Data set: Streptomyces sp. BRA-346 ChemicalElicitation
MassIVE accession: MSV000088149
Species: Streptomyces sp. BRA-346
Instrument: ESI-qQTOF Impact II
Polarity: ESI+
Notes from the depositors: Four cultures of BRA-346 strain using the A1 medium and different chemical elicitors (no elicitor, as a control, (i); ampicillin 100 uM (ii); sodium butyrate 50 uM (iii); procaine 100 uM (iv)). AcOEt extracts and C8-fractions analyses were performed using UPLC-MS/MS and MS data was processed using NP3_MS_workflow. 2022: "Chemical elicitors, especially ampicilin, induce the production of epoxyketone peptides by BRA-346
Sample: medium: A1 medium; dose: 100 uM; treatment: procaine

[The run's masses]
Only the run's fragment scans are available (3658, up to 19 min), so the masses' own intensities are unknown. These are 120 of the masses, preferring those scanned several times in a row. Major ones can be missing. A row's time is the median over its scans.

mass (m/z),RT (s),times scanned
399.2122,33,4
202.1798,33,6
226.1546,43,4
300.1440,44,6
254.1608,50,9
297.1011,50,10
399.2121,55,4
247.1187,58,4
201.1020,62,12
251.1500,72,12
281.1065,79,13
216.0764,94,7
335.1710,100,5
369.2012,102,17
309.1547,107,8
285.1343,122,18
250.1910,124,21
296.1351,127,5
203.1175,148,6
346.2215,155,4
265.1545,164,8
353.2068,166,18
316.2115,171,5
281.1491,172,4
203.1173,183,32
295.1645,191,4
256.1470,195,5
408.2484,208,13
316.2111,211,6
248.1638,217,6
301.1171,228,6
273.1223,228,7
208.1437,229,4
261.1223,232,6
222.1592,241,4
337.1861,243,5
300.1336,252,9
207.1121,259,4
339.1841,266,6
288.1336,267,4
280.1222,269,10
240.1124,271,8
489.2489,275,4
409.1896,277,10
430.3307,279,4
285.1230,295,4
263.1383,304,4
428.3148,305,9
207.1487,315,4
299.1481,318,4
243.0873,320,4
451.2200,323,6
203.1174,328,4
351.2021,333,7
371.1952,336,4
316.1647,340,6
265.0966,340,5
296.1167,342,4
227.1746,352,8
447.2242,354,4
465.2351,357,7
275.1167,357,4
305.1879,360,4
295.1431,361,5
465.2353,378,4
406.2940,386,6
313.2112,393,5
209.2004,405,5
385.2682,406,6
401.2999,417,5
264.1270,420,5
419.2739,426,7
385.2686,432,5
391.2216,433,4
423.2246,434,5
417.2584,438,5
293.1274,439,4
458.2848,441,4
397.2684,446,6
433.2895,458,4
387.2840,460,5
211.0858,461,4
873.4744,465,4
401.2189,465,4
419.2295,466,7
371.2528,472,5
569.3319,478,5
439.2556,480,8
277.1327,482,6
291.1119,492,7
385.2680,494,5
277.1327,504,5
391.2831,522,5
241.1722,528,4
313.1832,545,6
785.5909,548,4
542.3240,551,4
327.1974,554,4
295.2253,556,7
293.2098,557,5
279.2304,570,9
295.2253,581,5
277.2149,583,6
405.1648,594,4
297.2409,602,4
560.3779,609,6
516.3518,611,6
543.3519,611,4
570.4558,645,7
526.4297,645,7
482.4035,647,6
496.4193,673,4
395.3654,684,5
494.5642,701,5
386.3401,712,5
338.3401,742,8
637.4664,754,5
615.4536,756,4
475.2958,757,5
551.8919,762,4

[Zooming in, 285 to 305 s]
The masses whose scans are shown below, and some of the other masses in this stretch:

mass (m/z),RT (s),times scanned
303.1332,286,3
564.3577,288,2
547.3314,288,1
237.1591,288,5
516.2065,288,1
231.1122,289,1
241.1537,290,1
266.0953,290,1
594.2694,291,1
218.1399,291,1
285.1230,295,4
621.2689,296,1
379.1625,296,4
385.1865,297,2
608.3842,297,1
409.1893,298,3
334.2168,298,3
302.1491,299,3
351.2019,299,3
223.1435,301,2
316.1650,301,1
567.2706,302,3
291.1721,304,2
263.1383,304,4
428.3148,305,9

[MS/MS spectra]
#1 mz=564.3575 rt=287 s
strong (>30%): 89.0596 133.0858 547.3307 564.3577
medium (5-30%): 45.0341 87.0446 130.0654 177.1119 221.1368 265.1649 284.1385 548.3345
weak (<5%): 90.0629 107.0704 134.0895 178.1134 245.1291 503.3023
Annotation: [M+NH4]+ of C24H50O13. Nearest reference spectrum dodecaethylene glycol, OCCOCCOCCOCCOCCOCCOCCOCCOCCOCCOCCOCCO; the fit is partial, so an isomer is as likely. Belongs to Organic oxygen compounds > Organooxygen compounds.

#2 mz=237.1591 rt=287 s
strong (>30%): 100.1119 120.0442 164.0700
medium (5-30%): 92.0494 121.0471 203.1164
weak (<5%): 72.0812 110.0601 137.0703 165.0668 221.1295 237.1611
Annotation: [M+H]+ of Procaine (C13H20N2O2); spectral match. O=C(OCCN(CC)CC)c1ccc(N)cc1. (Benzene and substituted derivatives)

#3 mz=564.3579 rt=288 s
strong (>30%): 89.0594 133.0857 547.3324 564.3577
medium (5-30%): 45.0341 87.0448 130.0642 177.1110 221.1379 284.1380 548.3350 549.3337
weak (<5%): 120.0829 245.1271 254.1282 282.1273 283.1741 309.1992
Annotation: Tentative: dodecaethylene glycol (C24H50O13, [M+NH4]+), OCCOCCOCCOCCOCCOCCOCCOCCOCCOCCOCCOCCO, or a close isomer. Class: Organic oxygen compounds / Organooxygen compounds.

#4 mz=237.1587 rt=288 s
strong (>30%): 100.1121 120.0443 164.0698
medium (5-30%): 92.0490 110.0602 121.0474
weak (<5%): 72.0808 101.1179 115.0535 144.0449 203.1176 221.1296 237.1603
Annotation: Putatively Procaine (C13H20N2O2, [M+H]+): CCN(CC)CCOC(=O)c1ccc(N)cc1. Belongs to Benzenoids / Benzene and substituted derivatives.

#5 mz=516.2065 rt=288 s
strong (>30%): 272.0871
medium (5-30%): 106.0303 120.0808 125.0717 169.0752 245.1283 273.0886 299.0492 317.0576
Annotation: Small ions: 125.0717 C6H9N2O+, 120.0808 C8H10N+. Formula candidates: C24H30N5O8+ 0.11. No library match.

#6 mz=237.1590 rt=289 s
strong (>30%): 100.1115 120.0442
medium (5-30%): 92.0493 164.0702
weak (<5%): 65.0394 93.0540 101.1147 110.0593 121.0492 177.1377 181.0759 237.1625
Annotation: Putatively Procaine (C13H20N2O2, [M+H]+): CCN(CC)CCOC(=O)c1ccc(N)cc1 No standard was run, so an isomer is possible. Compound class: Benzene and substituted derivatives.

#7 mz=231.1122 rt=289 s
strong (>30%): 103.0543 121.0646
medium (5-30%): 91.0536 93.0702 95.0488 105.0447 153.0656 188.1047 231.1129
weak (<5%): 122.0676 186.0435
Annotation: Composition C13H15N2O2+; not identified further. (p = 0.97).
Structure candidates for C13H14N2O2 [M+H]+, most likely first:
  N-[2-(4-hydroxyphenyl)ethyl]-1H-pyrrole-2-carboxamide, O=C(NCCc1ccc(O)cc1)c1ccc[nH]1, p=26%
  not listed, p=74%

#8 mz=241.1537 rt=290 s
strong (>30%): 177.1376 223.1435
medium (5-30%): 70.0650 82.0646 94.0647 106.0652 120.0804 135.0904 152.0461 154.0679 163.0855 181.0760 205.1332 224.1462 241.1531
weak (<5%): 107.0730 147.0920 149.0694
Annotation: C12H21N2O3+; most likely C12H20N2O3 as [M+H]+. No structure assigned. (p = 0.97).
Structure candidates for C12H20N2O3 [M+H]+, most likely first:
  CCC(C)(O)c1cnc(CC(C)C)c(=O)n1O, p=18%
  Neohydroxyaspergillic Acid, CC(C)Cc1ncc(C(O)C(C)C)n(O)c1=O, p=12%
  CCC(C)(O)c1cnc(CC(C)CO)c(=O)[nH]1 (in silico), p=3%
  not listed, p=67%

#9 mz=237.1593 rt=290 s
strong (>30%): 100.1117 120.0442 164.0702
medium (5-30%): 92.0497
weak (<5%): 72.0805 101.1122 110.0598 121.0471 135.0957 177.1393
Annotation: [M+H]+, C13H20N2O2, CCN(CC)CCOC(=O)c1ccc(N)cc1, Procaine [level 2]. Belongs to Benzenoids / Benzene and substituted derivatives.

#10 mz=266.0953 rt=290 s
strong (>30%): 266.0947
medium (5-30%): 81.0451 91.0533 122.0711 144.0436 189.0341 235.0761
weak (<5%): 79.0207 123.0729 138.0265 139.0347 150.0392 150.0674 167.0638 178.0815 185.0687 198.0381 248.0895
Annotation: Small ions: 81.0451 C4H5N2+. Formula candidates: C12H16N3O2S+ 0.76. The first would be C12H15N3O2S as [M+H]+. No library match.

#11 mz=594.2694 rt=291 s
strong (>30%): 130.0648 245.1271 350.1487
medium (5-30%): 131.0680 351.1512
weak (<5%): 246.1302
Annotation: Tentatively O=C1NC(Cc2cccc(O)c2)C(=O)N2CCCC2C(=O)NC(Cc2ccccc2)C(=O)NC1Cc1c[nH]c2ccccc12 or a related isomer (C34H35N5O5, [M+H]+). (p = 0.52) Class: Carboxylic acids and derivatives.

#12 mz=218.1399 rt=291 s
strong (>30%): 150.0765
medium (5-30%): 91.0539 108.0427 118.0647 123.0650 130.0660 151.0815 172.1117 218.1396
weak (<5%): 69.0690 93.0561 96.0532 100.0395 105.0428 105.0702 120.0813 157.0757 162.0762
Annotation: C11H16N5+; most likely C11H15N5 as [M+H]+. No structure assigned. (p = 0.93).
Structure candidates for C11H15N5 [M+H]+, most likely first:
  CC(C)=CCNc1ncnc2c1cnn2C, p=27%
  9-methyl-N-(3-methylbut-2-enyl)purin-6-amine, CC(C)=CCNc1ncnc2c1ncn2C, p=22%
  7-methyl-N-(3-methylbut-2-enyl)purin-6-amine, CC(C)=CCNc1ncnc2ncn(C)c12, p=5%
  not listed, p=46%

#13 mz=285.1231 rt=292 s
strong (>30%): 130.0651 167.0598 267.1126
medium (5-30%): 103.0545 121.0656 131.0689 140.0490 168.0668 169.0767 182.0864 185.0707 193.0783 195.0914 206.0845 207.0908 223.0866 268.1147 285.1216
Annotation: Neutral losses: H2O to 267.1126. C16H17N2O3+; most likely C16H16N2O3 as [M+H]+. No structure assigned. (p = 0.86).
Structure candidates for C16H16N2O3 [M+H]+, most likely first:
  Fusarindole D, O=C(CCC(O)CO)c1nccc2c1[nH]c1ccccc12, p=28%
  Fusarindole E, O=C(c1nccc2c1[nH]c1ccccc12)C(O)CCCO, p=6%
  CC(O)C(O)CC(=O)c1nccc2c1[nH]c1ccccc12 (in silico), p=4%
  not listed, p=62%

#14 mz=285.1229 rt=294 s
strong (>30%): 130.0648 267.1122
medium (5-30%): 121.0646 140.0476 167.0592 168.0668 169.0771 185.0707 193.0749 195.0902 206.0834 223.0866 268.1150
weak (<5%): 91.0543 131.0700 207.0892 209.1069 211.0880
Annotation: C16H17N2O3+; most likely C16H16N2O3 as [M+H]+. No structure assigned. (p = 0.86). Class: Harmala alkaloids.
Structure candidates for C16H16N2O3 [M+H]+, most likely first:
  Fusarindole D, O=C(CCC(O)CO)c1nccc2c1[nH]c1ccccc12, p=28%
  Fusarindole E, O=C(c1nccc2c1[nH]c1ccccc12)C(O)CCCO, p=6%
  CC(O)C(O)CC(=O)c1nccc2c1[nH]c1ccccc12 (in silico), p=4%
  not listed, p=62%

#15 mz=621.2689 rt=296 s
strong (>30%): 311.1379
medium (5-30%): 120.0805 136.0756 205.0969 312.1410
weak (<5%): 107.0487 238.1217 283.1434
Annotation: Composition C36H37N4O6+; not identified further. (p = 0.99) Class: Carboxylic acids and derivatives.

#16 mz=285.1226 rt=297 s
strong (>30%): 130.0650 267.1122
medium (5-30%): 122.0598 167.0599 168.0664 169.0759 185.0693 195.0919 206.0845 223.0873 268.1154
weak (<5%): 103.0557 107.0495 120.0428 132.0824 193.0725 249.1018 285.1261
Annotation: C16H17N2O3+; most likely C16H16N2O3 as [M+H]+. No structure assigned. (p = 0.86).
Structure candidates for C16H16N2O3 [M+H]+, most likely first:
  Fusarindole D, O=C(CCC(O)CO)c1nccc2c1[nH]c1ccccc12, p=28%
  Fusarindole E, O=C(c1nccc2c1[nH]c1ccccc12)C(O)CCCO, p=6%
  CC(O)C(O)CC(=O)c1nccc2c1[nH]c1ccccc12 (in silico), p=4%
  not listed, p=62%

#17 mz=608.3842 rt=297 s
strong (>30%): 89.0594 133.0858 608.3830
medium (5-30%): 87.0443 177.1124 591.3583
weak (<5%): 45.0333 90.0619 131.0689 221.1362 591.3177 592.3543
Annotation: Level 3: C26H54O14 | [M+NH4]+ | HO-PEG13-OH or isomer | OCCOCCOCCOCCOCCOCCOCCOCCOCCOCCOCCOCCOCCO

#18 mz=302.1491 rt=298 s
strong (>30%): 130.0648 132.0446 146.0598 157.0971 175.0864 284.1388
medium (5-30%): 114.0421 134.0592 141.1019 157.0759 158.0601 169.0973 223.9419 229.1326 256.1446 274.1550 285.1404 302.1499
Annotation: Composition C16H20N3O3+; not identified further. (p = 1.00)

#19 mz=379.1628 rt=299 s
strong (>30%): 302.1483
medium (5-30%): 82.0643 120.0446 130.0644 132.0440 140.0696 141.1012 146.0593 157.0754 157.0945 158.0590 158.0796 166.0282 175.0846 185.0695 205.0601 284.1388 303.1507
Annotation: Small ions: 157.0754 C10H9N2+, 130.0644 C9H8N+. Often a marker: 130.0644 (indole methylene); isomers are possible. Formula: undetermined. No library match.

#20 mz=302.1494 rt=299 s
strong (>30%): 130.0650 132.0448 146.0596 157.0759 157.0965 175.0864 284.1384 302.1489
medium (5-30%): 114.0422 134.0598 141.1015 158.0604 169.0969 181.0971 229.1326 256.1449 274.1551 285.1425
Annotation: Composition C16H20N3O3+; not identified further. (p = 1.00)

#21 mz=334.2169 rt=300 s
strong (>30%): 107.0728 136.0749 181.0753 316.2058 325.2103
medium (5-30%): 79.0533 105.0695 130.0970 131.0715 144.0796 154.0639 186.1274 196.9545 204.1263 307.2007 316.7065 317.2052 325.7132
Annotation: Neutral losses: H2O to 316.2058. Small ions: 105.0695 C8H9+. Formula candidates: C23H28NO+ 0.86. The first would be C23H27NO as [M+H]+. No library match.

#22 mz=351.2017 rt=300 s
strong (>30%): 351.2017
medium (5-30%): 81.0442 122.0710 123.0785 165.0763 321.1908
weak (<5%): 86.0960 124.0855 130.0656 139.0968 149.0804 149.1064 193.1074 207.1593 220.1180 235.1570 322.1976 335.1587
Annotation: Neutral losses: CH2O to 321.1908. Small ions: 149.1064 C9H13N2+, 139.0968 C6H11N4+, 130.0656 C9H8N+, 86.0960 C5H12N+, 81.0442 C4H5N2+. Formula candidates: C17H27N4O4+ 0.40. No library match.

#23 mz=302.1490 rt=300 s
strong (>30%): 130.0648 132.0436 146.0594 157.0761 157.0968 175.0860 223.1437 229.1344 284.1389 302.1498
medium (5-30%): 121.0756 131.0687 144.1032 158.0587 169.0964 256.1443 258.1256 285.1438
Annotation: Composition C16H20N3O3+; not identified further. (p = 1.00)

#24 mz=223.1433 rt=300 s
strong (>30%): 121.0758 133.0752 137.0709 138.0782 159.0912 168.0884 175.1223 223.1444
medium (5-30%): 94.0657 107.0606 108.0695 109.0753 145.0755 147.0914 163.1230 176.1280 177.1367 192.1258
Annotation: Composition C12H19N2O2+; not identified further. (p = 0.99)

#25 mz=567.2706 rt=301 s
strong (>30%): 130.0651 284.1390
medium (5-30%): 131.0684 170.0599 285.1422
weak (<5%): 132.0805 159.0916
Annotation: Composition C32H35N6O4+; not identified further. (p = 1.00) Class: Carboxylic acids and derivatives.

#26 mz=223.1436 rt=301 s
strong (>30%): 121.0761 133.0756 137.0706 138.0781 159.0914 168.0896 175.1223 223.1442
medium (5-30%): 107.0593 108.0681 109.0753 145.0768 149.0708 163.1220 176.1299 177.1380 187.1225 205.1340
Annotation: Composition C12H19N2O2+; not identified further. (p = 0.99)

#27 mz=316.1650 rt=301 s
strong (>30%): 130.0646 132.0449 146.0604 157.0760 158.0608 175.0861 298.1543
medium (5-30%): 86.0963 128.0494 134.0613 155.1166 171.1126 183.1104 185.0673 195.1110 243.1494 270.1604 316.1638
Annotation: [M+H]+ of C17H21N3O3; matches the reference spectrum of CC(C)CC1NC(=O)C2CC3(O)c4ccccc4NC3N2C1=O. A positional isomer or stereoisomer could give the same spectrum. Class: Organoheterocyclic compounds / Indoles and derivatives.

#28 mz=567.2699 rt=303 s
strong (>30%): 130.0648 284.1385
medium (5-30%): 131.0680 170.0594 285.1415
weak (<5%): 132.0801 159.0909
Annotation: Composition C32H35N6O4+; not identified further. (p = 1.00) Class: Carboxylic acids and derivatives.

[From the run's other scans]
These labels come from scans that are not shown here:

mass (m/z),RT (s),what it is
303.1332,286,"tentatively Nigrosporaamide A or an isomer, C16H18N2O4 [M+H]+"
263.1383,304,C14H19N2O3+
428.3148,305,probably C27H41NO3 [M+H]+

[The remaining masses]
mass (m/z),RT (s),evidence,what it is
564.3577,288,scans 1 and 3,"tentatively dodecaethylene glycol or an isomer, C24H50O13 [M+NH4]+, usually a lab contaminant"
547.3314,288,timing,"probably [M+H]+ of the molecule that gives 564.3577 (tentatively dodecaethylene glycol or an isomer), usually a lab contaminant"
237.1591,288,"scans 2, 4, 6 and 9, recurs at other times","putatively Procaine, C13H20N2O2 [M+H]+ (perhaps background, or a peak's tail)"
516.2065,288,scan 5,not assigned
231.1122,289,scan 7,C13H15N2O2+
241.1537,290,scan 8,probably C12H20N2O3 [M+H]+
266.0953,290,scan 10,not assigned
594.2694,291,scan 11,"tentatively O=C1NC(Cc2cccc(O)c2)C(=O)N2CCCC2C(=O)NC(Cc2ccccc2)C(=O)NC1Cc1c[nH]c2ccccc12 or an isomer, C34H35N5O5 [M+H]+"
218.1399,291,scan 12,probably C11H15N5 [M+H]+
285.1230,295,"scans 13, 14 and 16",probably C16H16N2O3 [M+H]+
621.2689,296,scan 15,C36H37N4O6+
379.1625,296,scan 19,not assigned
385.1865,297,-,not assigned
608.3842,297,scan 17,"tentatively HO-PEG13-OH or an isomer, C26H54O14 [M+NH4]+, usually a lab contaminant"
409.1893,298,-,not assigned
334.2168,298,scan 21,not assigned
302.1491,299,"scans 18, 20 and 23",C16H20N3O3+
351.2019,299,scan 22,not assigned
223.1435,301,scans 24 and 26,C12H19N2O2+
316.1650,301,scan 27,"putatively CC(C)CC1NC(=O)C2CC3(O)c4ccccc4NC3N2C1=O or an isomer, C17H21N3O3 [M+H]+"
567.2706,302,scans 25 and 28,C32H35N6O4+
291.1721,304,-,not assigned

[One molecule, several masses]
- At 288 s, 2 masses probably come from one molecule, tentatively dodecaethylene glycol or an isomer (C24H50O13), usually a lab contaminant: 564.3577 [M+NH4]+ and 547.3314 [M+H]+.